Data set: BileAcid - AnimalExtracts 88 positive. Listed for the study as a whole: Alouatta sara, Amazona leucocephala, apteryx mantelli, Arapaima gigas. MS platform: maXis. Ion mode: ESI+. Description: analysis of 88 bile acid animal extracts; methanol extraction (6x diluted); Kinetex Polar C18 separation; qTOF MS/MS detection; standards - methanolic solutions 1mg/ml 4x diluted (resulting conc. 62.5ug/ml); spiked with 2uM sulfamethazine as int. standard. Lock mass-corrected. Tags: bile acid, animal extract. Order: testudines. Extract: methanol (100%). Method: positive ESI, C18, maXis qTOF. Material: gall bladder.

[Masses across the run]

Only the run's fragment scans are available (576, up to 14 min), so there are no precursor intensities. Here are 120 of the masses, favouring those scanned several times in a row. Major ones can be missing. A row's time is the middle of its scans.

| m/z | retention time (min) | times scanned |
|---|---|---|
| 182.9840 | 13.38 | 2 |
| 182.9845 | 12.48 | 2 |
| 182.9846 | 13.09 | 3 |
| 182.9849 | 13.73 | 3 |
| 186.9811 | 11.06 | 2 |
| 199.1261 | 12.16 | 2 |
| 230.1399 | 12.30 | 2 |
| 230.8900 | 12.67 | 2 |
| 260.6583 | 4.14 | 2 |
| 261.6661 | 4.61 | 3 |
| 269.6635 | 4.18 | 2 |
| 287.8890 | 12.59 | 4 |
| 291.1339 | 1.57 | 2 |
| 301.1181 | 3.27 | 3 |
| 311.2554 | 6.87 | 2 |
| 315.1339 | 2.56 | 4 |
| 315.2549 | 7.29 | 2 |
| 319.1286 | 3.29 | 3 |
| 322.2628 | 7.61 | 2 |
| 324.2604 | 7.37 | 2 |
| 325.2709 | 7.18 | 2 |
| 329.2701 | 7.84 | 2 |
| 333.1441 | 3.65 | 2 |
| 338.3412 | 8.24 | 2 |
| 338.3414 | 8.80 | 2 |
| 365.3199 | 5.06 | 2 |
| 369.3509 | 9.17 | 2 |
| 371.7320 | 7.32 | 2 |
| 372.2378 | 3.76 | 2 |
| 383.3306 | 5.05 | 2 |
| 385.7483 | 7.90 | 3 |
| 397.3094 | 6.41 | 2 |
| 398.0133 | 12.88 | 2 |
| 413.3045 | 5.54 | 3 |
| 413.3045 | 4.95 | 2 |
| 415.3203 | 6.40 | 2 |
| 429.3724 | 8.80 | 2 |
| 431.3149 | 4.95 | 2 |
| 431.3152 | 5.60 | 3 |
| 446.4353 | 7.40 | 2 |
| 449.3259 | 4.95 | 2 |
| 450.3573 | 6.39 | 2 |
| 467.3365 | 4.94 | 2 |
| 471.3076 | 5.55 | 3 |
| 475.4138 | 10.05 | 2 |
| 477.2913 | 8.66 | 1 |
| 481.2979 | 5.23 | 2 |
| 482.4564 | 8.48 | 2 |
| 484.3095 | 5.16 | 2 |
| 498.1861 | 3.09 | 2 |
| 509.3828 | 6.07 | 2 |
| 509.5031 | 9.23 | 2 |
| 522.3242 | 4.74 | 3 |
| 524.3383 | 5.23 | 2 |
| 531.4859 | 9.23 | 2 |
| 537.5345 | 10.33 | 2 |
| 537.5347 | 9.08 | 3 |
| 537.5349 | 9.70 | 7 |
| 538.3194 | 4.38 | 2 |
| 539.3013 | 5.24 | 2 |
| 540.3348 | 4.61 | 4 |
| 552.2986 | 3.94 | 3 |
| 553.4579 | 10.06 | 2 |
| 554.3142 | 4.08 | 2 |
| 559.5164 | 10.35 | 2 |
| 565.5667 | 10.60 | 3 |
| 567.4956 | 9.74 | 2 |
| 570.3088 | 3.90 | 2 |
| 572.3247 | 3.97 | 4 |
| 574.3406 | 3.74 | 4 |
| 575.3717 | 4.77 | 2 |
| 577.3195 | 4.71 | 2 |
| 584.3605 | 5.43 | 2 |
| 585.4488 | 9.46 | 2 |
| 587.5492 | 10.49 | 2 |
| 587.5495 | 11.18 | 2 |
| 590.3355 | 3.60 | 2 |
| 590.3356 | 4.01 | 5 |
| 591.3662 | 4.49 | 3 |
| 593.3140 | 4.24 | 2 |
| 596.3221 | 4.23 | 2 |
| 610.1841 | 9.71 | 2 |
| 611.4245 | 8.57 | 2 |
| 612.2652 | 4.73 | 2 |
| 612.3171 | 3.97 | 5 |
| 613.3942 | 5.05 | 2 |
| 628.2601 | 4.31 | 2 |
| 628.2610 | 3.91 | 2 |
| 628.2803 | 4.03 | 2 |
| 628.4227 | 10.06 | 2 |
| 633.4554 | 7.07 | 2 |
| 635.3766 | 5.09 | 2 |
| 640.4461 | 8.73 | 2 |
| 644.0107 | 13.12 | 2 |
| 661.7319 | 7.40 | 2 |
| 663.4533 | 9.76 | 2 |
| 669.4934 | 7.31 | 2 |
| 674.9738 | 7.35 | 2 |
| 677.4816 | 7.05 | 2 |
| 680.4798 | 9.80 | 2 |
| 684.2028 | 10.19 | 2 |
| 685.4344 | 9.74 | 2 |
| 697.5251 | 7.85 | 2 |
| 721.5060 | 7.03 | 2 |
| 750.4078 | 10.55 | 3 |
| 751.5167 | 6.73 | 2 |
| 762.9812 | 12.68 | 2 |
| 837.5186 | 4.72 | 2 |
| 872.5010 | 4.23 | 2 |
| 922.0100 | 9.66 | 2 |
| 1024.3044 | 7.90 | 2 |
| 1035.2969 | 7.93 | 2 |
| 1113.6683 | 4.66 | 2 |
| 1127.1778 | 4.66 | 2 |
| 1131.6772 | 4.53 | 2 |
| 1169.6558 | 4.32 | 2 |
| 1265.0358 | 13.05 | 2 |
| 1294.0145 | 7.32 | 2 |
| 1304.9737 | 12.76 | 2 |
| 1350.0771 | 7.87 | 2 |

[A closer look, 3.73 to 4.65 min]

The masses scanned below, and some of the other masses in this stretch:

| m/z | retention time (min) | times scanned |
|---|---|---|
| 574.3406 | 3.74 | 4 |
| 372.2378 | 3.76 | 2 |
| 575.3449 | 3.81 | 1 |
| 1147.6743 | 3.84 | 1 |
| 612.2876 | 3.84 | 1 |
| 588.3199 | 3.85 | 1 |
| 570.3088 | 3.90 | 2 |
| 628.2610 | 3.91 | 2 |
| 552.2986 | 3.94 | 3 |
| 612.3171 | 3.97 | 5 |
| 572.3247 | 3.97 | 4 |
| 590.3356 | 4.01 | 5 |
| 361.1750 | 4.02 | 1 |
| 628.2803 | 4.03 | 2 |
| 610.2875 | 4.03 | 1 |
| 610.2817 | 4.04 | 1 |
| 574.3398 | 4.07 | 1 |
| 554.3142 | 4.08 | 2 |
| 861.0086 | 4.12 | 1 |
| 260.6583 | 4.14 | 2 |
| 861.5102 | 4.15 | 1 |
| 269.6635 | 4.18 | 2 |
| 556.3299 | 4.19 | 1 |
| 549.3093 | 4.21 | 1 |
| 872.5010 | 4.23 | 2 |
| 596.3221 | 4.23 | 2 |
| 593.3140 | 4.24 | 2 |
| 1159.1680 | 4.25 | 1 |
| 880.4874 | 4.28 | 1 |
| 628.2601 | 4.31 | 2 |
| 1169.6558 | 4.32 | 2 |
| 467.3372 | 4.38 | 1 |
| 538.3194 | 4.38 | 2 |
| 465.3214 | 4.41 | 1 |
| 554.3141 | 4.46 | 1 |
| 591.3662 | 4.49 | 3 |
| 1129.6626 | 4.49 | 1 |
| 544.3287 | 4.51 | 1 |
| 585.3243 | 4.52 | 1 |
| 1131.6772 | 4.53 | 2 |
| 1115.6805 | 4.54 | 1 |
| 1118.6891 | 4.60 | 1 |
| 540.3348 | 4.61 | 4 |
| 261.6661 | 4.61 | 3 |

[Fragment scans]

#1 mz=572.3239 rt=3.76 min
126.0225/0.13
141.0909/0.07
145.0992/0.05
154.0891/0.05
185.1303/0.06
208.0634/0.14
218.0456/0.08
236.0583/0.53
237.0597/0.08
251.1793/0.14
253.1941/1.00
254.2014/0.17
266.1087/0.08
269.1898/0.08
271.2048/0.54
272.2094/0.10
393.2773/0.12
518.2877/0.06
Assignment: Likely formula C29H49NO8S ([M+H]+, ion C29H50NO8S+). Confidence 0.90. Likely class: Steroids and steroid derivatives.
Peak assignments: 126.0225 = C2H8NO3S+ | 141.0909 = C8H13O2+ | 208.0634 = C7H14NO4S+ | 236.0583 = C8H14NO5S+ | 251.1793 = C19H23+ | 253.1941 = C19H25+ | 254.2014 = C19H26+• | 269.1898 = C19H25O+ | 271.2048 = C19H27O+ | 393.2773 = C27H37O2+

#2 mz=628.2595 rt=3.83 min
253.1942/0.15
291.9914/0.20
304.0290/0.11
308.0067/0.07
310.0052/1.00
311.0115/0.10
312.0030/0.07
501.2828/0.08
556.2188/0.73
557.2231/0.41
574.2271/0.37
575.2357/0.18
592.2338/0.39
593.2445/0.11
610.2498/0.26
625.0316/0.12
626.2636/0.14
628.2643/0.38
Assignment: Precursor loses H2O to 610.2498, 3 H2O to 574.2271.

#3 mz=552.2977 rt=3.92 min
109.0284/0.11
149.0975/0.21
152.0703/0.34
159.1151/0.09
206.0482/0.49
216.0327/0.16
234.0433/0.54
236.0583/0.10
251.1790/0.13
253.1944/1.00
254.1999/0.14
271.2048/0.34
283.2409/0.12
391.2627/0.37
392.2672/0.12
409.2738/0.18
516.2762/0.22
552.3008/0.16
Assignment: Best ion formula, uncertain: C29H46NO7S+. Confidence 0.66.
Peak assignments: 109.0284 = C6H5O2+ | 152.0703 = C8H10NO2+ | 206.0482 = C7H12NO4S+ | 216.0327 = C8H10NO4S+ | 234.0433 = C8H12NO5S+ | 236.0583 = C8H14NO5S+ | 251.1790 = C19H23+ | 253.1944 = C19H25+ | 271.2048 = C19H27O+ | 283.2409 = C21H31+ | 391.2627 = C27H35O2+ | 409.2738 = C27H37O3+ | 516.2762 = C29H42NO5S+ (2 H2O lost) | 552.3008 = precursor

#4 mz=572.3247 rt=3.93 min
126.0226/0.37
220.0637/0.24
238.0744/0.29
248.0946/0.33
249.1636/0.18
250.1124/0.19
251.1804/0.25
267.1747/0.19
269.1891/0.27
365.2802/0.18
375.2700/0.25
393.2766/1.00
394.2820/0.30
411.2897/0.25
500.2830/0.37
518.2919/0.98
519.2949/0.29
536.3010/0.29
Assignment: The ion is C29H50NO8S+. Confidence 0.97. Likely class: Steroids and steroid derivatives.
Peak assignments: 126.0226 = C2H8NO3S+ | 220.0637 = C8H14NO4S+ | 238.0744 = C8H16NO5S+ | 248.0946 = C10H18NO4S+ | 249.1636 = C19H21+ | 267.1747 = C19H23O+ | 269.1891 = C19H25O+ | 375.2700 = C24H39OS+ | 393.2766 = C27H37O2+ | 411.2897 = C27H39O3+ | 500.2830 = C29H42NO4S+ | 518.2919 = C29H44NO5S+ (3 H2O lost) | 536.3010 = C29H46NO6S+ (2 H2O lost)

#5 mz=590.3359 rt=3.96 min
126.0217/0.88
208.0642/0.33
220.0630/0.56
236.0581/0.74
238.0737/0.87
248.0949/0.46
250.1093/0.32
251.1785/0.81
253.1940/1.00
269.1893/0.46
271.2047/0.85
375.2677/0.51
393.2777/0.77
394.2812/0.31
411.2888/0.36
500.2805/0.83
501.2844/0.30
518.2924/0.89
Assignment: Likely formula C29H51NO9S ([M+H]+, ion C29H52NO9S+). Confidence 0.91. Likely class: Steroids and steroid derivatives.
Peak assignments: 126.0217 = C2H8NO3S+ | 208.0642 = C7H14NO4S+ | 220.0630 = C8H14NO4S+ | 236.0581 = C8H14NO5S+ | 238.0737 = C8H16NO5S+ | 248.0949 = C10H18NO4S+ | 250.1093 = C10H20NO4S+ | 251.1785 = C19H23+ | 253.1940 = C19H25+ | 269.1893 = C19H25O+ | 271.2047 = C19H27O+ | 375.2677 = C27H35O+ | 393.2777 = C27H37O2+ | 411.2888 = C27H39O3+ | 500.2805 = C29H42NO4S+ | 518.2924 = C29H44NO5S+

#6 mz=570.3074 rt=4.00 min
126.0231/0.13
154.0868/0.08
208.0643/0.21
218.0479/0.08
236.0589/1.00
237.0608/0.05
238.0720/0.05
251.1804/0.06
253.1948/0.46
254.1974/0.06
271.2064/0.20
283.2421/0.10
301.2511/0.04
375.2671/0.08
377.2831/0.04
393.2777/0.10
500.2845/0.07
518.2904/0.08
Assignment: Best ion formula, uncertain: C29H48NO8S+. A better scan would help confirm this. Confidence 0.75.
Peak assignments: 154.0868 = C8H12NO2+ | 218.0479 = C8H12NO4S+ | 236.0589 = C8H14NO5S+ | 253.1948 = C19H25+ | 283.2421 = C21H31+ | 301.2511 = C21H33O+ | 375.2671 = C27H35O+ | 377.2831 = C27H37O+ | 393.2777 = C27H37O2+

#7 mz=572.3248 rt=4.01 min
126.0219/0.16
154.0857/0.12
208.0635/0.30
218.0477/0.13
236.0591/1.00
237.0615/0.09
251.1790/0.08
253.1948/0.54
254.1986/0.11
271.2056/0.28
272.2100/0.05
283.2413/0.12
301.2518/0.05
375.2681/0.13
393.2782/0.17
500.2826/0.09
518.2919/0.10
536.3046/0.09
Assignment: Likely formula C29H49NO8S ([M+H]+, ion C29H50NO8S+). Confidence 0.90. Likely class: Steroids and steroid derivatives.
Peak assignments: 126.0219 = C2H8NO3S+ | 154.0857 = C8H12NO2+ | 208.0635 = C7H14NO4S+ | 218.0477 = C8H12NO4S+ | 236.0591 = C8H14NO5S+ | 251.1790 = C19H23+ | 253.1948 = C19H25+ | 271.2056 = C19H27O+ | 283.2413 = C21H31+ | 301.2518 = C21H33O+ | 375.2681 = C27H35O+ | 393.2782 = C27H37O2+ | 500.2826 = C29H42NO4S+ | 518.2919 = C29H44NO5S+ (3 H2O lost) | 536.3046 = C29H46NO6S+ (2 H2O lost)

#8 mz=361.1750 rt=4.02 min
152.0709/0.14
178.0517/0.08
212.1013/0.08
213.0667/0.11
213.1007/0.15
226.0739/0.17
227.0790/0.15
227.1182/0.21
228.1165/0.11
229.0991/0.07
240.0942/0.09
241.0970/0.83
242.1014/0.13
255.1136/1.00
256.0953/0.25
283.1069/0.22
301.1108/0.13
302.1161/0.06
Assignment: Likely formula C19H24N2O5 ([M+H]+, ion C19H25N2O5+). Confidence 0.87.
Peak assignments: 152.0709 = C8H10NO2+ | 226.0739 = C13H10N2O2+• | 227.0790 = C10H13NO5+• | 227.1182 = C14H15N2O+ | 241.0970 = C14H13N2O2+ | 256.0953 = C15H14NO3+ | 283.1069 = C16H15N2O3+

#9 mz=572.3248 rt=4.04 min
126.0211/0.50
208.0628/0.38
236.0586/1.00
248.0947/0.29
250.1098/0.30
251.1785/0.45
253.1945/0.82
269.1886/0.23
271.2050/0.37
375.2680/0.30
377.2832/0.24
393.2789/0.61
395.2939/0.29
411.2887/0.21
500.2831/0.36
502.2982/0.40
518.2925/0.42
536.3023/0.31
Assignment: The ion is C29H50NO8S+. Confidence 1.00. Likely class: Steroids and steroid derivatives.
Peak assignments: 126.0211 = C2H8NO3S+ | 208.0628 = C7H14NO4S+ | 236.0586 = C8H14NO5S+ | 248.0947 = C10H18NO4S+ | 250.1098 = C10H20NO4S+ | 251.1785 = C19H23+ | 253.1945 = C19H25+ | 269.1886 = C19H25O+ | 271.2050 = C19H27O+ | 375.2680 = C27H35O+ | 377.2832 = C27H37O+ | 393.2789 = C27H37O2+ | 395.2939 = C27H39O2+ | 411.2887 = C27H39O3+ | 500.2831 = C29H42NO4S+ | 518.2925 = C29H44NO5S+ (3 H2O lost) | 536.3023 = C29H46NO6S+ (2 H2O lost)

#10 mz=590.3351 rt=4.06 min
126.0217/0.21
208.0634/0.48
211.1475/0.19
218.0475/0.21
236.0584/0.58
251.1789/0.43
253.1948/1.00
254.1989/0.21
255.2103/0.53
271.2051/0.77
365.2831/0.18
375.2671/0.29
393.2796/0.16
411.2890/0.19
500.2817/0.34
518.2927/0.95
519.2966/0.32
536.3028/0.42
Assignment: Likely formula C29H51NO9S ([M+H]+, ion C29H52NO9S+). Confidence 0.98. Likely class: Steroids and steroid derivatives.
Peak assignments: 126.0217 = C2H8NO3S+ | 208.0634 = C7H14NO4S+ | 211.1475 = C16H19+ | 218.0475 = C8H12NO4S+ | 236.0584 = C8H14NO5S+ | 251.1789 = C19H23+ | 253.1948 = C19H25+ | 255.2103 = C19H27+ | 271.2051 = C19H27O+ | 365.2831 = C26H37O+ | 375.2671 = C27H35O+ | 393.2796 = C24H41O2S+ | 411.2890 = C27H39O3+ | 500.2817 = C29H42NO4S+ | 518.2927 = C29H44NO5S+ | 536.3028 = C29H46NO6S+ (3 H2O lost)

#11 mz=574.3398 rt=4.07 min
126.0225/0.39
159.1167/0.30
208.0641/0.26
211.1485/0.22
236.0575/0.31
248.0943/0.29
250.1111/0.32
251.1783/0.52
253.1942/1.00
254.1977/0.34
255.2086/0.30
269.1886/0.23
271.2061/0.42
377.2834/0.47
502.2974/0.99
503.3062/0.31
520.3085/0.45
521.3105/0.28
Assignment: Likely CC(CCC(O)C(C)C(=O)NCCS(=O)(=O)O)C1CCC2C3C(O)CC4CC(O)CCC4(C)C3CC(O)C12C or a close isomer (C29H51NO8S, [M+H]+). Confidence 0.83. Likely class: Steroids and steroid derivatives.
Peak assignments: 126.0225 = C2H8NO3S+ | 159.1167 = C12H15+ | 208.0641 = C7H14NO4S+ | 211.1485 = C16H19+ | 236.0575 = C8H14NO5S+ | 248.0943 = C10H18NO4S+ | 250.1111 = C10H20NO4S+ | 251.1783 = C19H23+ | 253.1942 = C19H25+ | 269.1886 = C19H25O+ | 377.2834 = C27H37O+ | 502.2974 = C29H44NO4S+ | 503.3062 = C29H45NO4S+• | 520.3085 = C29H46NO5S+ (3 H2O lost)

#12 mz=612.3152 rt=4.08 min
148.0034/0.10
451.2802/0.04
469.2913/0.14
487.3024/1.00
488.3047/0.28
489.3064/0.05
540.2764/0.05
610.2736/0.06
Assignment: Elutes with scan 5, and the two masses fit one molecule, C29H51NO9S, as [M+H]+ there and [M+Na]+ here. The ion is then C29H51NNaO9S+.
Peak assignments: 487.3024 = C27H44NaO6+

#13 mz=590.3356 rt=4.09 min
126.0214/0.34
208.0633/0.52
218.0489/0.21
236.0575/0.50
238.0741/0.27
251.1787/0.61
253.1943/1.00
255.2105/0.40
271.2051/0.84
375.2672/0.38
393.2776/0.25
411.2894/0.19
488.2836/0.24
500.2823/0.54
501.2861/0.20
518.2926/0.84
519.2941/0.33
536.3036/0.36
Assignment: Likely formula C29H51NO9S ([M+H]+, ion C29H52NO9S+). Confidence 0.98. Likely class: Steroids and steroid derivatives.
Peak assignments: 126.0214 = C2H8NO3S+ | 208.0633 = C7H14NO4S+ | 236.0575 = C8H14NO5S+ | 238.0741 = C8H16NO5S+ | 251.1787 = C19H23+ | 253.1943 = C19H25+ | 255.2105 = C19H27+ | 271.2051 = C19H27O+ | 375.2672 = C27H35O+ | 393.2776 = C27H37O2+ | 411.2894 = C27H39O3+ | 518.2926 = C29H44NO5S+ | 536.3036 = C29H46NO6S+ (3 H2O lost)

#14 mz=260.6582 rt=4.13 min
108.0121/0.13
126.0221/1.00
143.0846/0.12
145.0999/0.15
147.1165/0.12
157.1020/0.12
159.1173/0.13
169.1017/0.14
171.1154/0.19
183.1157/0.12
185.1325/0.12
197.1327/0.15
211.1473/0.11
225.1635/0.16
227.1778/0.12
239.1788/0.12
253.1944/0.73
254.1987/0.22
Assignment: Unassigned.

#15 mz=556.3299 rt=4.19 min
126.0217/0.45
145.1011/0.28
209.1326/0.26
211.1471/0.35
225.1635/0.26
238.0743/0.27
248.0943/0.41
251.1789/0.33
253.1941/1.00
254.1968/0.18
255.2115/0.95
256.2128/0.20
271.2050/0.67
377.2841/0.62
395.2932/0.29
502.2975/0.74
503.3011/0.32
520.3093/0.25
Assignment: The ion is C29H50NO7S+. Confidence 1.00. Likely class: Steroids and steroid derivatives.
Peak assignments: 126.0217 = C2H8NO3S+ | 145.1011 = C11H13+ | 209.1326 = C16H17+ | 211.1471 = C16H19+ | 225.1635 = C17H21+ | 238.0743 = C8H16NO5S+ | 248.0943 = C10H18NO4S+ | 251.1789 = C19H23+ | 253.1941 = C19H25+ | 271.2050 = C19H27O+ | 377.2841 = C27H37O+ | 395.2932 = C27H39O2+ | 502.2975 = C29H44NO4S+ (3 H2O lost) | 520.3093 = C29H46NO5S+ (2 H2O lost)

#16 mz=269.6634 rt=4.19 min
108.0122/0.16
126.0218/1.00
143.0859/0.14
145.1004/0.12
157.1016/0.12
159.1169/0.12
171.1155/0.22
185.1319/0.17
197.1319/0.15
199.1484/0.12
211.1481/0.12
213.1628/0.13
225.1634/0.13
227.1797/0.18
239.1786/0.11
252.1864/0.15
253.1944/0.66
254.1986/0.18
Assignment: Not annotated.

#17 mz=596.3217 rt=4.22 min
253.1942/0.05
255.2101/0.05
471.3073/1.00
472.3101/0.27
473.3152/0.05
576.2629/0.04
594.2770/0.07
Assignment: Likely formula C29H51NO8S ([M+Na]+, ion C29H51NNaO8S+). Confidence 0.97. Likely class: Steroids and steroid derivatives.
Peak assignments: 253.1942 = C19H25+ | 255.2101 = C19H27+ | 471.3073 = C27H44NaO5+
Possible structures for C29H51NO8S [M+Na]+ (probability): CC(CCC(O)C(C)C1C(O)CC2C3C(O)CC4CC(O)CCC4(C)C3CCC21C)C(=O)NCCS(=O)(=O)O (in silico) 0.07 | CC(CCC(O)C(C)C1CCC2C3C(O)CC4CC(O)CCC4(C)C3CC(O)C12C)C(=O)NCCS(=O)(=O)O (in silico) 0.04 | CC(CCCC(C)C1CC(O)C2C3CC(O)C4(O)CC(O)CCC4(C)C3CCC12C)C(=O)NCCS(=O)(=O)O 0.04 | other 0.85

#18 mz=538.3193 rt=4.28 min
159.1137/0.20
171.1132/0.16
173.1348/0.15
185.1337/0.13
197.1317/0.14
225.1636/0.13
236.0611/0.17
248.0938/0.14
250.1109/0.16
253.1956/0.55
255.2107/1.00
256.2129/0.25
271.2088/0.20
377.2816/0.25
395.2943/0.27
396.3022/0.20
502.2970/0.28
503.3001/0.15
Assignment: The ion is C29H48NO6S+. Confidence 0.98.
Peak assignments: 173.1348 = C10H21S+ | 197.1317 = C15H17+ | 225.1636 = C17H21+ | 248.0938 = C10H18NO4S+ | 250.1109 = C10H20NO4S+ | 255.2107 = C19H27+ | 271.2088 = C16H31OS+ | 377.2816 = C27H37O+ | 395.2943 = C27H39O2+ | 396.3022 = C27H40O2+• | 502.2970 = C29H44NO4S+ (2 H2O lost)

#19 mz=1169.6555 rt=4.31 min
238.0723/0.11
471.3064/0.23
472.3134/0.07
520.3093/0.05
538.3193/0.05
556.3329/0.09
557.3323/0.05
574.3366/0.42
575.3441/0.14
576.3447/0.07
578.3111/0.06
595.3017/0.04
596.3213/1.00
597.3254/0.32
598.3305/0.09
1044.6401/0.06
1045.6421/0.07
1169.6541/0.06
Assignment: The ion is C58H102N2NaO16S2+. Another ion of the same compound would help confirm this. Some main peaks are unassigned, so the spectrum may be mixed.

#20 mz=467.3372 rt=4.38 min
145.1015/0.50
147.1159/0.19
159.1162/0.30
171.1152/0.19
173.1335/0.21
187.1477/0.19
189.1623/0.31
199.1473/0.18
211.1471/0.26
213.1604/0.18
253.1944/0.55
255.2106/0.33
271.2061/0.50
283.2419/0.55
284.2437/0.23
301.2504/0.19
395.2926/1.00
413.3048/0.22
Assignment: Likely formula C27H46O6 ([M+H]+, ion C27H47O6+). Confidence 0.93. Likely class: Steroids and steroid derivatives.
Peak assignments: 145.1015 = C11H13+ | 147.1159 = C11H15+ | 159.1162 = C12H15+ | 187.1477 = C14H19+ | 199.1473 = C15H19+ | 211.1471 = C16H19+ | 253.1944 = C19H25+ | 255.2106 = C19H27+ | 395.2926 = C27H39O2+ | 413.3048 = C27H41O3+ (3 H2O lost)
Possible structures for C27H46O6 [M+H]+ (probability): CC(CCC(O)C(C)C1CCC2C3C(O)CC4CC(O)CCC4(C)C3CC(O)C12C)C(=O)O 0.07 | CC(CCC(O)C(C)C1C(O)CC2C3C(O)CC4CC(O)CCC4(C)C3CCC21C)C(=O)O 0.07 | CC(CCC(O)C(C)C1CC(O)C2C3C(O)CC4CC(O)CCC4(C)C3CCC12C)C(=O)O 0.05 | CC(CCC(O)C(C)C(=O)O)C1C(O)CC2C3C(O)CC4CC(O)CCC4(C)C3CCC21C 0.03 | CC(CCC(O)C(C)C(=O)O)C1CCC2C3C(O)CC4CC(O)CCC4(C)C3CC(O)C12C 0.03 | other 0.75

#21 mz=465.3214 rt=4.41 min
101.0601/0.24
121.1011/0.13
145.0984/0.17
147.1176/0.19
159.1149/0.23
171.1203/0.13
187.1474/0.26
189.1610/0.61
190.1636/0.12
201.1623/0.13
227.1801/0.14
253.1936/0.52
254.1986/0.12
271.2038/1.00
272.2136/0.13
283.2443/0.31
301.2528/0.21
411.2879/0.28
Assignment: Best ion formula, uncertain: C27H45O6+.

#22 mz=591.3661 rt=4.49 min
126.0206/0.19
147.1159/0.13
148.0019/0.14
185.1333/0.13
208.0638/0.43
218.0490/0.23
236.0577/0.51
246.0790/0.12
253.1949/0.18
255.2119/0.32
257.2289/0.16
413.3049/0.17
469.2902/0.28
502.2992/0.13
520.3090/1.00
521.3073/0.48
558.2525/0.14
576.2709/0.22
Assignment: Best ion formula, uncertain: C29H55N2O8S+. Confidence 0.57. Likely class: Steroids and steroid derivatives.
Peak assignments: 147.1159 = C11H15+ | 208.0638 = C7H14NO4S+ | 236.0577 = C8H14NO5S+ | 246.0790 = C10H16NO4S+ | 253.1949 = C19H25+ | 257.2289 = C16H33S+ | 413.3049 = C27H41O3+ | 469.2902 = C24H41N2O7+ | 502.2992 = C29H44NO4S+ | 520.3090 = C29H46NO5S+

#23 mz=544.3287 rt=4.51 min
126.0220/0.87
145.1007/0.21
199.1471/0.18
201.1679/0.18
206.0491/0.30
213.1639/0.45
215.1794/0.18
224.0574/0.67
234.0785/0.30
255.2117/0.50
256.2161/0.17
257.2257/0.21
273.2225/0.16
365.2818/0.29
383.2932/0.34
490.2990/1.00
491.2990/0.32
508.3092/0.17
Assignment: Likely formula C28H49NO7S ([M+H]+, ion C28H50NO7S+). Confidence 0.79. Likely class: Steroids and steroid derivatives.
Peak assignments: 126.0220 = C2H8NO3S+ | 145.1007 = C11H13+ | 199.1471 = C15H19+ | 213.1639 = C16H21+ | 215.1794 = C16H23+ | 224.0574 = C7H14NO5S+ | 234.0785 = C9H16NO4S+ | 257.2257 = C19H29+ | 365.2818 = C26H37O+ | 383.2932 = C26H39O2+ | 490.2990 = C28H44NO4S+ (3 H2O lost) | 508.3092 = C28H46NO5S+ (2 H2O lost)
Possible structures for C28H49NO7S [M+H]+ (probability): CCC1C(O)C2C3CCC(C(C)CCC(=O)NCCS(=O)(=O)O)C3(C)CC(O)C2C2(C)CCC(O)CC12 0.35 | CC(CC(C)C1CCC2C3C(O)C(C)C4CC(O)CCC4(C)C3CC(O)C12C)C(=O)NCCS(=O)(=O)O 0.08 | other 0.57

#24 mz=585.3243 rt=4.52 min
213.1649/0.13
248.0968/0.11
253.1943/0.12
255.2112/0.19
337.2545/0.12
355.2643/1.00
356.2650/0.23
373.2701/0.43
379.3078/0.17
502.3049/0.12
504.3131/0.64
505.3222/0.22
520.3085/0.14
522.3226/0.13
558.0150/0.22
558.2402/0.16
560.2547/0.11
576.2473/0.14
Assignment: Best ion formula, uncertain: C30H49O11+.

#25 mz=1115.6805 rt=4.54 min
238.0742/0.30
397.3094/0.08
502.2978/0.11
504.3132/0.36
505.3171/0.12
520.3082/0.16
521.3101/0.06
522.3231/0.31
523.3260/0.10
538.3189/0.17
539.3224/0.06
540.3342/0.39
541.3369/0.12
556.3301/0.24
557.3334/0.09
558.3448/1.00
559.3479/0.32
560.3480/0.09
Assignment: Best ion formula, uncertain: C58H103N2O14S2+. Some main peaks are unassigned, so the spectrum may be mixed.

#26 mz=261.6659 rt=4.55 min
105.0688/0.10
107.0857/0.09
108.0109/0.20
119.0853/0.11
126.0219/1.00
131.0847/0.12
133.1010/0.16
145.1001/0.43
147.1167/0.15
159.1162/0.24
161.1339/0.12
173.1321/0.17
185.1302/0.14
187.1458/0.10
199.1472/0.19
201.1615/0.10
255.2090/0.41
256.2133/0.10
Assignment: Unknown.

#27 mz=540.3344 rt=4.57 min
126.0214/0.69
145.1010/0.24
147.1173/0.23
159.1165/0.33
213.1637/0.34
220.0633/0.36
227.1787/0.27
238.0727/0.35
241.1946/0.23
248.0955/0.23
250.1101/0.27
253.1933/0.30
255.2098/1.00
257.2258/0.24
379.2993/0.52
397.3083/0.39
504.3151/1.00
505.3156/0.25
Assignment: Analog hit: (((3a,7a,14a)-3,7,14-trihydroxy-24-oxocholan-24-yl)amino)ethanesulfonic acid | CC(CCC(=O)NCCS(=O)(=O)O)C1CCC2(O)C3C(O)CC4CC(O)CCC4(C)C3CCC12C | [M+H-H2O]+ | delta +42.0470 | +C3H6. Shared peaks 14, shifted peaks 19. That gives C29H50NO6S+. The scaffold is a hypothesis.
Peak assignments: 126.0214 = C2H8NO3S+ | 145.1010 = C11H13+ | 147.1173 = C11H15+ | 159.1165 = C12H15+ | 213.1637 = C16H21+ | 227.1787 = C17H23+ | 241.1946 = C18H25+ | 248.0955 = C10H18NO4S+ | 250.1101 = C10H20NO4S+ | 255.2098 = C19H27+ | 379.2993 = C27H39O+ | 504.3151 = C29H46NO4S+ (2 H2O lost)

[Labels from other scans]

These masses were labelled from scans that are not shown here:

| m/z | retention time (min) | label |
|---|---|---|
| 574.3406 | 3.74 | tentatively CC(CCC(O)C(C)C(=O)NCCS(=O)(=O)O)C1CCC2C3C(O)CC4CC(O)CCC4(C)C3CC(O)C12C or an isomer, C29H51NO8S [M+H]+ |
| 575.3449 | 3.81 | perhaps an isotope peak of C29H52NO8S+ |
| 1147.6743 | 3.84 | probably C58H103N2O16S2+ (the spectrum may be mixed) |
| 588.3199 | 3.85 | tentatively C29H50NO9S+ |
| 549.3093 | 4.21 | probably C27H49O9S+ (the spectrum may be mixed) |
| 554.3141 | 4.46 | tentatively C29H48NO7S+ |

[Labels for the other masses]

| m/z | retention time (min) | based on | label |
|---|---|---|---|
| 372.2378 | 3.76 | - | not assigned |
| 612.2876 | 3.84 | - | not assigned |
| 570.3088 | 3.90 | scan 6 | tentatively C29H48NO8S+ |
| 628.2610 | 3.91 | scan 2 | not assigned |
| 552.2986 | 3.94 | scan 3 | tentatively C29H46NO7S+ |
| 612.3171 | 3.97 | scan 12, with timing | probably [M+Na]+ of the molecule that gives 590.3356 (C29H51NO9S) |
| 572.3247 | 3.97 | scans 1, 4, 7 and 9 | probably C29H49NO8S [M+H]+ |
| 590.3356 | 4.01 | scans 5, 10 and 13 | probably C29H51NO9S [M+H]+ |
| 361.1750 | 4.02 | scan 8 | probably C19H24N2O5 [M+H]+ |
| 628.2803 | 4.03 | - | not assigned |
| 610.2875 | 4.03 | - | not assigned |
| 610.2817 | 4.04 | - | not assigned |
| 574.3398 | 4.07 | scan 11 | likely CC(CCC(O)C(C)C(=O)NCCS(=O)(=O)O)C1CCC2C3C(O)CC4CC(O)CCC4(C)C3CC(O)C12C or an isomer, C29H51NO8S [M+H]+ |
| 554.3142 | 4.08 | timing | probably [M+H-2H2O]+ of the molecule that gives 590.3356 (C29H51NO9S) |
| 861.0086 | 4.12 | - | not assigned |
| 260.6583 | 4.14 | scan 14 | not assigned |
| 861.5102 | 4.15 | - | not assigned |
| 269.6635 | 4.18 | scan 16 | not assigned |
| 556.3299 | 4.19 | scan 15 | C29H50NO7S+ |
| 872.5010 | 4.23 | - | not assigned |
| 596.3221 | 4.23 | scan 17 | probably C29H51NO8S [M+Na]+ |
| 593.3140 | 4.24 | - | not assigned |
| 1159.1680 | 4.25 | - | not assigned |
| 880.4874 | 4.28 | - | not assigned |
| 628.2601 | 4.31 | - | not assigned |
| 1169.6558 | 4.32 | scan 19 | probably C58H102N2NaO16S2+ (the spectrum may be mixed) |
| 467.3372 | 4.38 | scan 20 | probably C27H46O6 [M+H]+ |
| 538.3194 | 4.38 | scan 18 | C29H48NO6S+ |
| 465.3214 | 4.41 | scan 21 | tentatively C27H45O6+ |
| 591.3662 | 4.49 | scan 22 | tentatively C29H55N2O8S+ |
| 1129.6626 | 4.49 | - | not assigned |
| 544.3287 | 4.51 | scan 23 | probably C28H49NO7S [M+H]+ |
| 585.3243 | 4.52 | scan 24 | tentatively C30H49O11+ |
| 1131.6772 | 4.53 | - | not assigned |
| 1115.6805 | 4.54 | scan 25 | tentatively C58H103N2O14S2+ (the spectrum may be mixed) |
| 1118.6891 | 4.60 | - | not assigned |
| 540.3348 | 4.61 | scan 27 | C29H50NO6S+ |
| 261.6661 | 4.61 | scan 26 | not assigned |

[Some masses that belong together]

- At 4.01 min, 3 masses probably come from one molecule, C29H51NO9S: 590.3356 [M+H]+, 612.3171 [M+Na]+ and 554.3142 [M+H-2H2O]+.